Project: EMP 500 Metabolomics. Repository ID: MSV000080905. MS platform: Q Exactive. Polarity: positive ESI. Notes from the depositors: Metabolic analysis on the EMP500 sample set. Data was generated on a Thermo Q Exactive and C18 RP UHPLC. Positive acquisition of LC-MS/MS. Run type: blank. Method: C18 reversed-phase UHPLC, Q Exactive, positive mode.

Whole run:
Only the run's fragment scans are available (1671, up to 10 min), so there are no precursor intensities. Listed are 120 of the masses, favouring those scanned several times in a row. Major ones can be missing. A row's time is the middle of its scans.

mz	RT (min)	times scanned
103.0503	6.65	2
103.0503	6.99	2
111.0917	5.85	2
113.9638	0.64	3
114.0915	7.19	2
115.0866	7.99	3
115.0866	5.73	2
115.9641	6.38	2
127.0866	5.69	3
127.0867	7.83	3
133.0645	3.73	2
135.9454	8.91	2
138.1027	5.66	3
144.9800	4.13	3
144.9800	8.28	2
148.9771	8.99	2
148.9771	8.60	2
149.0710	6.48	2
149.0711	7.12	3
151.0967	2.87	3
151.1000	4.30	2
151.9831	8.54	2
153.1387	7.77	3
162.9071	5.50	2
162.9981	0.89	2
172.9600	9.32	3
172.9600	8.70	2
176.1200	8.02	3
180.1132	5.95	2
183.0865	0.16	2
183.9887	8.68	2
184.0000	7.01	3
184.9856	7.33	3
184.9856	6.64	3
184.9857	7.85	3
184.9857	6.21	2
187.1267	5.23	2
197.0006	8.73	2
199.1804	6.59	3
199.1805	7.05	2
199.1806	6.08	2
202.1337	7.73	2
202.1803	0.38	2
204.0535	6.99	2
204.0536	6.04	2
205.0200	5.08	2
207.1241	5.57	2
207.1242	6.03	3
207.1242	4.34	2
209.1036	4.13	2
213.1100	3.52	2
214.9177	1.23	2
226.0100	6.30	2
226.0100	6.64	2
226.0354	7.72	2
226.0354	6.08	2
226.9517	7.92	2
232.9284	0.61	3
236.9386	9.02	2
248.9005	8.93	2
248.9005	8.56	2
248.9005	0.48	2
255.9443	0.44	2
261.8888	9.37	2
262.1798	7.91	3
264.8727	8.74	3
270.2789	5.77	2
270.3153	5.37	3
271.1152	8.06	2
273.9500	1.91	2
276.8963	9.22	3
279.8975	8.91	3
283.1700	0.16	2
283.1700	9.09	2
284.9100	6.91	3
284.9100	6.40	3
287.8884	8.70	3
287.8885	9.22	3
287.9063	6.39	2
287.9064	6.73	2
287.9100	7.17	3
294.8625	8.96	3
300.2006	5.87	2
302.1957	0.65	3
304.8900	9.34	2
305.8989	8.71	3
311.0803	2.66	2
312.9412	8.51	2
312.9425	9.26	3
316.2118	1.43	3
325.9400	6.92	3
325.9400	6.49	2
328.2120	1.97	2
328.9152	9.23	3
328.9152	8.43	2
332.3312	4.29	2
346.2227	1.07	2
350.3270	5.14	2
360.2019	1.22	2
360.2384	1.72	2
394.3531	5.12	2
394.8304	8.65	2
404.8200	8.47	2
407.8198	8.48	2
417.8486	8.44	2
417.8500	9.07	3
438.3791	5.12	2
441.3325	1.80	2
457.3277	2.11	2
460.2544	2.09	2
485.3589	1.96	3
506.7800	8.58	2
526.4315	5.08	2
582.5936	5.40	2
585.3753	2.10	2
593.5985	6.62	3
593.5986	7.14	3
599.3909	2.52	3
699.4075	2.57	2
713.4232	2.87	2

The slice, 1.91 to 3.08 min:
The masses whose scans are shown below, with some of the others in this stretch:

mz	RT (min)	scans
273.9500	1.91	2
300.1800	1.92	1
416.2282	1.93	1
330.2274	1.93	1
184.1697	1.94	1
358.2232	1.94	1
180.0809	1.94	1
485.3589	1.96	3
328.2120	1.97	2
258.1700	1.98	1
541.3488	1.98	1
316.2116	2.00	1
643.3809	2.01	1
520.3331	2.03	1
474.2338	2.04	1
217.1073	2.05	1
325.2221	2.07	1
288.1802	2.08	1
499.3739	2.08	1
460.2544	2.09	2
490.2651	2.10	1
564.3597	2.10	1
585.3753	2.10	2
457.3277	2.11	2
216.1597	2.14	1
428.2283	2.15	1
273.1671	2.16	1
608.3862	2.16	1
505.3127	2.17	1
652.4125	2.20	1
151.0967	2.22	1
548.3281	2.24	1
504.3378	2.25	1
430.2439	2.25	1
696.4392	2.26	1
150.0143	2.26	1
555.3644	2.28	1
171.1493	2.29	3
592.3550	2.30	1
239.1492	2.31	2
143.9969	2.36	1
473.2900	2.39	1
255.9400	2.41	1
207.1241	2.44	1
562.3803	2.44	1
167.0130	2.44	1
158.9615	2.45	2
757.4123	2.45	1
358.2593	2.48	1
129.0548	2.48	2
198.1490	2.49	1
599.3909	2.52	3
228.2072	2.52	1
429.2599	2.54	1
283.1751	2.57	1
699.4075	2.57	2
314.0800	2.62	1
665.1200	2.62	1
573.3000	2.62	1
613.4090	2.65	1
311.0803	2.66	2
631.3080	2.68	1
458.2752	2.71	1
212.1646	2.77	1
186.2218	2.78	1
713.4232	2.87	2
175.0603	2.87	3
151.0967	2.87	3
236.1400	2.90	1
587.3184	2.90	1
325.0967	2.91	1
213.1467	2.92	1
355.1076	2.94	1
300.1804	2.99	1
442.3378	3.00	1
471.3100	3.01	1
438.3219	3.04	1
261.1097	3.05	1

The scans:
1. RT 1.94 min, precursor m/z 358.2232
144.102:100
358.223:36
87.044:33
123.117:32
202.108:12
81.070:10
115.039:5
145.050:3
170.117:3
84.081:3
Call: Ion formula C18H32NO6+; adduct and structure open.
Fragment ions:
m/z 81.070 C6H9+
m/z 87.044 C4H7O2+
m/z 115.039 C5H7O3+
m/z 123.117 C9H15+
m/z 144.102 C7H14NO2+
m/z 202.108 C9H16NO4+
m/z 358.223 C18H32NO6+ (precursor)

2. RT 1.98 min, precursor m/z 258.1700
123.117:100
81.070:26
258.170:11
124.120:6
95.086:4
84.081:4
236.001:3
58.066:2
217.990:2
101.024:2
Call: Ion formula C13H24NO4+; adduct and structure open.
Fragment ions:
m/z 81.070 C6H9+
m/z 95.086 C7H11+
m/z 123.117 C9H15+
m/z 258.170 C13H24NO4+ (precursor)

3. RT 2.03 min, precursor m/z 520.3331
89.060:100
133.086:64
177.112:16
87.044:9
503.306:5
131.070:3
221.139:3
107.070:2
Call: undecaethylene glycol, C22H46O12, [M+NH4]+, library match (level 2). SMILES OCCOCCOCCOCCOCCOCCOCCOCCOCCOCCOCCO. Class: Organic oxygen compounds > Organooxygen compounds.
Fragment ions:
m/z 87.044 C4H7O2+
m/z 89.060 C4H9O2+ from *CCOCCO
m/z 131.070 C6H11O3+
m/z 133.086 C6H13O3+ from *CCOCCOCCO
m/z 177.112 C8H17O4+ from *CCOCCOCCOCCO
m/z 221.139 C10H21O5+ from *CCOCCOCCOCCOCCO
m/z 503.306 C22H47O12+ (NH3 lost)

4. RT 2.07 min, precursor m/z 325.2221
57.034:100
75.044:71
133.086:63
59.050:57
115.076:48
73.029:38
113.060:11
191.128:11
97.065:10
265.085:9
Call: C15H33O7+; most likely C15H32O7 as [M+H]+. No structure assigned.
Chance of each structure for C15H32O7 [M+H]+:
CC(O)COCC(COCC(C)OCC(C)O)OCC(C)O: 0.12
CC(O)COC(C)COCC(O)COC(C)COC(C)CO: 0.05
other: 0.83
Fragment ions:
m/z 57.034 C3H5O+
m/z 59.050 C3H7O+
m/z 73.029 C3H5O2+
m/z 75.044 C3H7O2+
m/z 97.065 C6H9O+
m/z 113.060 C6H9O2+
m/z 115.076 C6H11O2+
m/z 133.086 C6H13O3+
m/z 191.128 C9H19O4+

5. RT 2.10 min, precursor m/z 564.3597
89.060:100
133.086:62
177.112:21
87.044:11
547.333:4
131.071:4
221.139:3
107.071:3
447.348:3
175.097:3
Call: C24H50O13, seen as [M+NH4]+. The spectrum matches dodecaethylene glycol, OCCOCCOCCOCCOCCOCCOCCOCCOCCOCCOCCOCCO (MSI level 2). No standard was run, so an isomer is possible. Class: Organic oxygen compounds / Organooxygen compounds.
Fragment ions:
m/z 87.044 C4H7O2+
m/z 89.060 C4H9O2+ from *CCOCCO
m/z 131.071 C6H11O3+
m/z 133.086 C6H13O3+ from *CCOCCOCCO
m/z 175.097 C8H15O4+
m/z 177.112 C8H17O4+ from *CCOCCOCCOCCO
m/z 221.139 C10H21O5+ from *CCOCCOCCOCCOCCO
m/z 547.333 C24H51O13+ (NH3 lost)

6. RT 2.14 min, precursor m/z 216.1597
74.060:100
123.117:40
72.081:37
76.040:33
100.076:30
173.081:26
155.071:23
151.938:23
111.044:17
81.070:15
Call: C11H22NO3+; most likely C11H21NO3 as [M+H]+. No structure assigned.
Chance of each structure for C11H21NO3 [M+H]+:
(1-hydroxy-2,2,6,6-tetramethylpiperidin-4-yl) acetate, CC(=O)OC1CC(C)(C)N(O)C(C)(C)C1 (in silico): 0.09
(1-hydroxy-2,2,5,6-tetramethylpiperidin-4-yl) acetate, CC(=O)OC1CC(C)(C)N(O)C(C)C1C: 0.05
(4-hydroxy-2,2,6,6-tetramethylpiperidin-1-yl) acetate, CC(=O)ON1C(C)(C)CC(O)CC1(C)C: 0.04
other: 0.82
Fragment ions:
m/z 72.081 C4H10N+
m/z 74.060 C3H8NO+
m/z 76.040 C2H6NO2+
m/z 81.070 C6H9+
m/z 100.076 C5H10NO+
m/z 111.044 C6H7O2+
m/z 123.117 C9H15+ (C2H7NO3 lost)

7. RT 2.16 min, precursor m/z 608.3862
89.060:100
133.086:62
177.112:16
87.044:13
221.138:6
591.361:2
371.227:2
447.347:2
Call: [M+NH4]+ of C26H54O14. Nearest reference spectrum HO-PEG13-OH, OCCOCCOCCOCCOCCOCCOCCOCCOCCOCCOCCOCCOCCO; the fit is partial, so an isomer is as likely.
Fragment ions:
m/z 87.044 C4H7O2+
m/z 89.060 C4H9O2+
m/z 133.086 C6H13O3+
m/z 177.112 C8H17O4+
m/z 221.138 C10H21O5+

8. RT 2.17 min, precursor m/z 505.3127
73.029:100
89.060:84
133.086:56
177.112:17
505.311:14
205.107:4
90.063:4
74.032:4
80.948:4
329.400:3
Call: By mass alone: 133.086 C6H13O3+, 89.060 C4H9O2+, 73.029 C3H5O2+. Often a marker: 133.086 (polyethylene glycol unit), 89.060 (polyethylene glycol unit); isomers are possible.

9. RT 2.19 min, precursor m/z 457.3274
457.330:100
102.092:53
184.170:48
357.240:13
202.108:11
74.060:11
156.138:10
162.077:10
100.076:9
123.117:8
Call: C24H45N2O6+; most likely C24H44N2O6 as [M+H]+. No structure assigned.
Chance of each structure for C24H44N2O6 [M+H]+:
bis[1-(2-hydroxyethyl)-2,2,6,6-tetramethylpiperidin-4-yl], CC1(C)CC(OC(=O)C(=O)OC2CC(C)(C)N(CCO)C(C)(C)C2)CC(C)(C)N1CCO: 0.21
CCON1C(C)(C)CC(OC(=O)CCC(=O)OC2CC(C)(C)N(O)C(C)(C)C2)CC1(C)C: 0.05
CC1(C)CC(C(=O)OOC(=O)C2CC(C)(C)N(CCO)C(C)(C)C2)CC(C)(C)N1CCO: 0.04
other: 0.70
Fragment ions:
m/z 74.060 C3H8NO+
m/z 100.076 C5H10NO+
m/z 102.092 C5H12NO+
m/z 123.117 C9H15+
m/z 156.138 C9H18NO+
m/z 162.077 C6H12NO4+
m/z 184.170 C11H22NO+
m/z 202.108 C9H16NO4+
m/z 357.240 C18H33N2O5+
m/z 457.330 C24H45N2O6+ (precursor)

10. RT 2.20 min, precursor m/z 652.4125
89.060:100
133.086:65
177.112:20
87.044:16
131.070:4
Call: C28H58O15, [M+NH4]+: HO-PEG14-OH or an isomer (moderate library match). C(COCCOCCOCCOCCOCCOCCOCCOCCO)OCCOCCOCCOCCOCCO.
Fragment ions:
m/z 87.044 C4H7O2+
m/z 89.060 C4H9O2+
m/z 131.070 C6H11O3+
m/z 133.086 C6H13O3+
m/z 177.112 C8H17O4+

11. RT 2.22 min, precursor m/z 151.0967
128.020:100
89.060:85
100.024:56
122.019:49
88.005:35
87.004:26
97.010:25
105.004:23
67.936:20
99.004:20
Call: Ion formula C6H15O4+; adduct and structure open. Much of the strong signal is not assigned to this ion.

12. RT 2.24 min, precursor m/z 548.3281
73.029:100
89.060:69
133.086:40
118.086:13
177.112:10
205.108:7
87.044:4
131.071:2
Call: C23H50NO13+; most likely C23H46O13 as [M+NH4]+. No structure assigned. Likely class: Carboxylic acids and derivatives.
Chance of each structure for C23H46O13 [M+NH4]+:
O=COCCOCCOCCOCCOCCOCCOCCOCCOCCOCCOCCO (in silico): 0.20
other: 0.80
Fragment ions:
m/z 73.029 C3H5O2+
m/z 89.060 C4H9O2+
m/z 133.086 C6H13O3+
m/z 177.112 C8H17O4+
m/z 205.108 C9H17O5+

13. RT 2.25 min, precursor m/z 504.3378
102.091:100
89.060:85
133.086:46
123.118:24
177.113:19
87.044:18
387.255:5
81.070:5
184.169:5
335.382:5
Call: Ion formula C22H50NO11+; adduct and structure open. Likely class: Organooxygen compounds.
Fragment ions:
m/z 81.070 C6H9+
m/z 87.044 C4H7O2+
m/z 89.060 C4H9O2+
m/z 123.118 C9H15+
m/z 133.086 C6H13O3+
m/z 177.113 C8H17O4+

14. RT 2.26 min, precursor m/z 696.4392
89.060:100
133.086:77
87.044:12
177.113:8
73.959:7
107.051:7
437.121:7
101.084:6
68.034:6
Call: [M+NH4]+ of C30H62O16, probably HO-PEG15-OH, OCCOCCOCCOCCOCCOCCOCCOCCOCCOCCOCCOCCOCCOCCOCCO. Likely class: Organooxygen compounds.
Chance of each structure for C30H62O16 [M+NH4]+:
HO-PEG15-OH, OCCOCCOCCOCCOCCOCCOCCOCCOCCOCCOCCOCCOCCOCCOCCO: 0.88
other: 0.12
Fragment ions:
m/z 87.044 C4H7O2+
m/z 89.060 C4H9O2+ from *CCOCCO
m/z 133.086 C6H13O3+ from *CCOCCOCCO
m/z 177.113 C8H17O4+ from *CCOCCOCCOCCO

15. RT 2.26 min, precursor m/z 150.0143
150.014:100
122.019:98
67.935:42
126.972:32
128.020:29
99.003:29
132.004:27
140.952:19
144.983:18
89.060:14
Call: Losses from the precursor: H2O to 132.004, CO to 122.019.

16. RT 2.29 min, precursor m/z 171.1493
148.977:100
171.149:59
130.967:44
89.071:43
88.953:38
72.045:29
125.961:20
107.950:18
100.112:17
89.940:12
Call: C9H19N2O+; most likely C9H18N2O as [M+H]+. No structure assigned. Much of the strong signal is not assigned to this ion.

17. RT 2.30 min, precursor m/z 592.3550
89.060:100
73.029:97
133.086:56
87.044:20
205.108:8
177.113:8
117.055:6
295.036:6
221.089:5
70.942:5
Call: C25H54NO14+; most likely C25H50O14 as [M+NH4]+. No structure assigned. Likely class: Carboxylic acids and derivatives.
Chance of each structure for C25H50O14 [M+NH4]+:
O=COCCOCCOCCOCCOCCOCCOCCOCCOCCOCCOCCOCCO (in silico): 0.19
COC(=O)COCCOCCOCCOCCOCCOCCOCCOCCOCCOCCOCCO: 0.05
O=C(O)CCOCCOCCOCCOCCOCCOCCOCCOCCOCCOCCOCCO: 0.04
other: 0.72
Fragment ions:
m/z 73.029 C3H5O2+
m/z 87.044 C4H7O2+
m/z 89.060 C4H9O2+
m/z 117.055 C5H9O3+
m/z 133.086 C6H13O3+
m/z 177.113 C8H17O4+
m/z 205.108 C9H17O5+

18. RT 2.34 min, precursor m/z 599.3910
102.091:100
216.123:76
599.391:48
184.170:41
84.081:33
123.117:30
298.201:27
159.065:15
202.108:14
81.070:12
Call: Tentative formulas, best first: C31H55N2O9+, score 0.50. Assuming C31H55N2O9+: assigned ions: 216.123 C10H18NO4+, 202.108 C9H16NO4+, 184.170 C11H22NO+, 159.065 C7H11O4+, 123.117 C9H15+, 102.091 C5H12NO+, 84.081 C5H10N+, 81.070 C6H9+.

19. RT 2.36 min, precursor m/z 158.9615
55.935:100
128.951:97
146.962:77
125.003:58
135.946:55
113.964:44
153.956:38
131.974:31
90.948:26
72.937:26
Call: Reads as salt cluster ion.

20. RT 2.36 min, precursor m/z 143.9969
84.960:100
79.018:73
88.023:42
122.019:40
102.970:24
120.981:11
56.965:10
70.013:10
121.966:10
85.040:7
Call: By mass alone: 79.018 C5H3O+.

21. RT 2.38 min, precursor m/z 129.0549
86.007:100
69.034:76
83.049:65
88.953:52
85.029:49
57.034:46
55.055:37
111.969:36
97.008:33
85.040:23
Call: Losses from the precursor: CH2O2 to 83.049, C2H4O2 to 69.034, C2H2O3 to 55.055. By mass alone: 85.040 C3H5N2O+, 85.029 C4H5O2+, 83.049 C5H7O+, 69.034 C4H5O+, 57.034 C3H5O+, 55.055 C4H7+.

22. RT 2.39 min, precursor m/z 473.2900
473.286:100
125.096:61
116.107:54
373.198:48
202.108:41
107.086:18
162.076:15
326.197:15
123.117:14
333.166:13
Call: By mass alone: 162.076 C6H12NO4+, 125.096 C8H13O+, 123.117 C9H15+, 116.107 C6H14NO+, 107.086 C8H11+.

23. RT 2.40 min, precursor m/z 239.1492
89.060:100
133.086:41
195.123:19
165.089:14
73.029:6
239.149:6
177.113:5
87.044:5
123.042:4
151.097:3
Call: [M+H]+ of C10H22O6, probably pentaethylene glycol, OCCOCCOCCOCCOCCO. Likely class: Organooxygen compounds.
Chance of each structure for C10H22O6 [M+H]+:
pentaethylene glycol, OCCOCCOCCOCCOCCO: 0.88
other: 0.12
Fragment ions:
m/z 73.029 C3H5O2+
m/z 87.044 C4H7O2+
m/z 89.060 C4H9O2+ from *CCOCCO
m/z 133.086 C6H13O3+ from *CCOCCOCCO
m/z 177.113 C8H17O4+ from *CCOCCOCCOCCO
m/z 195.123 C8H19O5+ (C2H4O lost)
m/z 239.149 C10H23O6+ (precursor)

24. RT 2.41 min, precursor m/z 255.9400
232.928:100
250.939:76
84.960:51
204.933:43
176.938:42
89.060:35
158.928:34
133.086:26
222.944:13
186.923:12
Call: Reads as inorganic or metal-containing ion.

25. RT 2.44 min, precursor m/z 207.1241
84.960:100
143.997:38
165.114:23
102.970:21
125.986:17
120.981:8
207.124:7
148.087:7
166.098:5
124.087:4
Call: Best ion formula, uncertain: C10H15N4O+. This spectrum alone may not be enough to confirm it. Much of the strong signal is not assigned to this ion.

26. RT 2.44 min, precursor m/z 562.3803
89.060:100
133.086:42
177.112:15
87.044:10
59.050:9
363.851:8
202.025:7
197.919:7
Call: C25H56NO12+; most likely C25H52O12 as [M+NH4]+. No structure assigned. Likely class: Organooxygen compounds.
Chance of each structure for C25H52O12 [M+NH4]+:
CC(C)OCCOCCOCCOCCOCCOCCOCCOCCOCCOCCOCCO: 0.06
CCOCCOCCOCCOCCOCCOCCOCCOCCOCCOCCOCCOC: 0.05
CC(COCCOCCOCCOCCOCCO)OCC(C)OCC(C)OCCOCCOCCO (in silico): 0.04
other: 0.85
Fragment ions:
m/z 59.050 C3H7O+
m/z 87.044 C4H7O2+
m/z 89.060 C4H9O2+
m/z 133.086 C6H13O3+
m/z 177.112 C8H17O4+

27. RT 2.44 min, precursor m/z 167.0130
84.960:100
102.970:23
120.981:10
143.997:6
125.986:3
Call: Reads as inorganic or metal-containing ion.

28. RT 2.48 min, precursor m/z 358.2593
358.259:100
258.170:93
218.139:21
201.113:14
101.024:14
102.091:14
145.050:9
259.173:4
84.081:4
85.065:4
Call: C19H36NO5+; most likely C19H35NO5 as [M+H]+. No structure assigned.
Chance of each structure for C19H35NO5 [M+H]+:
CCCCOC(=O)CCC(=O)OCCN1C(C)(C)CC(O)CC1(C)C (in silico): 0.20
CC(C)COC(=O)CCC(=O)OCCN1C(C)(C)CC(O)CC1(C)C (in silico): 0.03
other: 0.77
Fragment ions:
m/z 101.024 C4H5O3+
m/z 102.091 C5H12NO+
m/z 145.050 C6H9O4+
m/z 201.113 C10H17O4+
m/z 218.139 C10H20NO4+
m/z 258.170 C13H24NO4+
m/z 358.259 C19H36NO5+ (precursor)

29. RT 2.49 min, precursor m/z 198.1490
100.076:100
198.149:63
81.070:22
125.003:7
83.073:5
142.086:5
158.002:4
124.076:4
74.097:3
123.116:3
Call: Ion formula C11H20NO2+; adduct and structure open.
Fragment ions:
m/z 81.070 C6H9+
m/z 100.076 C5H10NO+ (C6H10O lost)
m/z 142.086 C7H12NO2+ (C4H8 lost)
m/z 198.149 C11H20NO2+ (precursor)

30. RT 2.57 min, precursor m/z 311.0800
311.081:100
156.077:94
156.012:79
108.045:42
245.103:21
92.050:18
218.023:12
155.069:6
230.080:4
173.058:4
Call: Neutral formula C12H14N4O4S ([M+H]+); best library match Sulfadimethoxine, SMILES COc1cc(NS(=O)(=O)c2ccc(N)cc2)nc(OC)n1. Could also be Sulfadoxine (COc1ncnc(NS(=O)(=O)c2ccc(N)cc2)c1OC). Class: Benzenoids / Benzene and substituted derivatives.
Fragment ions:
m/z 92.050 C6H6N+
m/z 108.045 C6H6NO+
m/z 156.012 C6H6NO2S+
m/z 156.077 C6H10N3O2+
m/z 218.023 C6H8N3O4S+ (C6H7N lost)
m/z 245.103 C12H13N4O2+ (H2O2S lost)
m/z 311.081 C12H15N4O4S+ (precursor)

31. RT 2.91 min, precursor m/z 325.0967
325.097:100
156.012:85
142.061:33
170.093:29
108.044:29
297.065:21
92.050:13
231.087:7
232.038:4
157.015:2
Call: C13H17N4O4S+; most likely C13H16N4O4S as [M+H]+. No structure assigned. Likely class: Benzene and substituted derivatives.
Chance of each structure for C13H16N4O4S [M+H]+:
CCOc1nc(NS(=O)(=O)c2ccc(N)cc2)cc(OC)n1 (in silico): 0.09
CCOc1cc(NS(=O)(=O)c2ccc(N)cc2)nc(OC)n1 (in silico): 0.05
CCOc1cc(OC)nc(NS(=O)(=O)c2ccc(N)cc2)n1 (in silico): 0.03
other: 0.83
Fragment ions:
m/z 92.050 C6H6N+
m/z 108.044 C6H6NO+
m/z 142.061 C5H8N3O2+
m/z 156.012 C6H6NO2S+
m/z 170.093 C7H12N3O2+
m/z 231.087 C11H11N4O2+ (C2H6O2S lost)
m/z 232.038 C7H10N3O4S+ (C6H7N lost)
m/z 325.097 C13H17N4O4S+ (precursor)

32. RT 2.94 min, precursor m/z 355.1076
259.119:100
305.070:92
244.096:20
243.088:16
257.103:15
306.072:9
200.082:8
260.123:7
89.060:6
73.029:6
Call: C14H19N4O5S+; most likely C14H18N4O5S as [M+H]+. No structure assigned.
Fragment ions:
m/z 73.029 C3H5O2+
m/z 89.060 C4H9O2+
m/z 200.082 C11H10N3O+
m/z 243.088 C12H11N4O2+
m/z 244.096 C12H12N4O2+•
m/z 257.103 C13H13N4O2+
m/z 259.119 C13H15N4O2+ (CH4O3S lost)
m/z 305.070 C13H13N4O3S+

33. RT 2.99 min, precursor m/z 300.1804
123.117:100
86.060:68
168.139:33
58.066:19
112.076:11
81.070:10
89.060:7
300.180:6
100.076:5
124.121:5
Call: Ion formula C15H26NO5+; adduct and structure open.
Fragment ions:
m/z 58.066 C3H8N+
m/z 81.070 C6H9+
m/z 86.060 C4H8NO+
m/z 89.060 C4H9O2+
m/z 100.076 C5H10NO+
m/z 112.076 C6H10NO+
m/z 123.117 C9H15+
m/z 168.139 C10H18NO+
m/z 300.180 C15H26NO5+ (precursor)

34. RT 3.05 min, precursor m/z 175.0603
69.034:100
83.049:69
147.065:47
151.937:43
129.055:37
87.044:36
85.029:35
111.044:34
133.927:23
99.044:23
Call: Ion formula C7H11O5+; adduct and structure open.
Fragment ions:
m/z 69.034 C4H5O+
m/z 83.049 C5H7O+ (C2H4O4 lost)
m/z 85.029 C4H5O2+ (C3H6O3 lost)
m/z 87.044 C4H7O2+ (C3H4O3 lost)
m/z 99.044 C5H7O2+ (C2H4O3 lost)
m/z 111.044 C6H7O2+ (CH2O2 + H2O lost)
m/z 129.055 C6H9O3+ (CH2O2 lost)
m/z 147.065 C6H11O4+ (CO lost)

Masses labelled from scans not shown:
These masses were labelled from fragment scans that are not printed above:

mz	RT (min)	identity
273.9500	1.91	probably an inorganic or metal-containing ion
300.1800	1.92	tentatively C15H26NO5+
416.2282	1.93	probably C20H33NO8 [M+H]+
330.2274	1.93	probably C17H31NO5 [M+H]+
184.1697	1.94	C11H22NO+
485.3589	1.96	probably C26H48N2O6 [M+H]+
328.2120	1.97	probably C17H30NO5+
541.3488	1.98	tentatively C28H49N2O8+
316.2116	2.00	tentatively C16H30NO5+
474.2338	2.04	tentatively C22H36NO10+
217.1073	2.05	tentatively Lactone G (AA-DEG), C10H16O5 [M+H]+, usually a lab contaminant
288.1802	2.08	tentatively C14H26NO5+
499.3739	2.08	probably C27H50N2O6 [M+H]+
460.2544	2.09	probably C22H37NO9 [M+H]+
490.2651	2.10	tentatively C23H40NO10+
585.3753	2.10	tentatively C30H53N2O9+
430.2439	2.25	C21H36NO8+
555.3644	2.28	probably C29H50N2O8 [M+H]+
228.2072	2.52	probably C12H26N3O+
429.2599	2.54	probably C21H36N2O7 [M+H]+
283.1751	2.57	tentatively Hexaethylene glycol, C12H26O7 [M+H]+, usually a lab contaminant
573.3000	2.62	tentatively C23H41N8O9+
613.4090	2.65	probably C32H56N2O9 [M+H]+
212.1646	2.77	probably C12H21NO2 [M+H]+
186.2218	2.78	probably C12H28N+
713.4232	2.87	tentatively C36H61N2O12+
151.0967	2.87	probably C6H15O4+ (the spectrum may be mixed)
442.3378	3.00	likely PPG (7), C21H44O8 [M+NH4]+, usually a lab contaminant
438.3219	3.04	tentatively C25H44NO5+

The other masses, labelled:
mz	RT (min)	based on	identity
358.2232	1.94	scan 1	C18H32NO6+
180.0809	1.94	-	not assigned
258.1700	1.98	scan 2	C13H24NO4+
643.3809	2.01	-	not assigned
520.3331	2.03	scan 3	putatively undecaethylene glycol, C22H46O12 [M+NH4]+, usually a lab contaminant
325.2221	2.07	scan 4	probably C15H32O7 [M+H]+
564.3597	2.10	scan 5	putatively dodecaethylene glycol, C24H50O13 [M+NH4]+, usually a lab contaminant
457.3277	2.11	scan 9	probably C24H44N2O6 [M+H]+
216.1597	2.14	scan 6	probably C11H21NO3 [M+H]+
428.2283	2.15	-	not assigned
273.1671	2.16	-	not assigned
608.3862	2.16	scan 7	tentatively HO-PEG13-OH or an isomer, C26H54O14 [M+NH4]+, usually a lab contaminant
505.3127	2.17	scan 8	not assigned
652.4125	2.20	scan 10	tentatively HO-PEG14-OH or an isomer, C28H58O15 [M+NH4]+, usually a lab contaminant
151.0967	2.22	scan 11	probably C6H15O4+ (the spectrum may be mixed)
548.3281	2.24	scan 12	probably C23H46O13 [M+NH4]+
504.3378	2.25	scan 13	C22H50NO11+
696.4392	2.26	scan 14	likely HO-PEG15-OH, C30H62O16 [M+NH4]+, usually a lab contaminant
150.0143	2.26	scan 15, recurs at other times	not assigned (perhaps background, or a peak's tail)
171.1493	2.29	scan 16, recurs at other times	probably C9H18N2O [M+H]+ (the spectrum may be mixed) (perhaps background, or a peak's tail)
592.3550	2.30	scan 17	probably C25H50O14 [M+NH4]+
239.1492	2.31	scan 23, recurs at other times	likely pentaethylene glycol, C10H22O6 [M+H]+, usually a lab contaminant (perhaps background, or a peak's tail)
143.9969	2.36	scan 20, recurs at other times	not assigned (perhaps background, or a peak's tail)
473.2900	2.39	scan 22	not assigned
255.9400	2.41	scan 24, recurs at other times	probably an inorganic or metal-containing ion (perhaps background, or a peak's tail)
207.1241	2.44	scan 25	tentatively C10H15N4O+ (the spectrum may be mixed)
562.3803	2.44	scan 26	probably C25H52O12 [M+NH4]+
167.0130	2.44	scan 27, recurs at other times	probably an inorganic or metal-containing ion (perhaps background, or a peak's tail)
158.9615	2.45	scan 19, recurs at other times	probably a salt cluster ion (perhaps background, or a peak's tail)
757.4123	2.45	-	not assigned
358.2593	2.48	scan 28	probably C19H35NO5 [M+H]+
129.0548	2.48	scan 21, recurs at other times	not assigned (perhaps background, or a peak's tail)
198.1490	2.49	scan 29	C11H20NO2+
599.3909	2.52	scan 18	not assigned
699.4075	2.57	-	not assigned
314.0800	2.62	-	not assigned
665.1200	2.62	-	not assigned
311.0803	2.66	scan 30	putatively Sulfadimethoxine or an isomer, C12H14N4O4S [M+H]+, often an added standard
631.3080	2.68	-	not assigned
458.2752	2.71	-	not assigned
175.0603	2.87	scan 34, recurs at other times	C7H11O5+ (perhaps background, or a peak's tail)
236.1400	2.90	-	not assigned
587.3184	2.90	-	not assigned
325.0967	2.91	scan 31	probably C13H16N4O4S [M+H]+
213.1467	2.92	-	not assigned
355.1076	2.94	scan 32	probably C14H18N4O5S [M+H]+
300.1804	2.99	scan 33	C15H26NO5+
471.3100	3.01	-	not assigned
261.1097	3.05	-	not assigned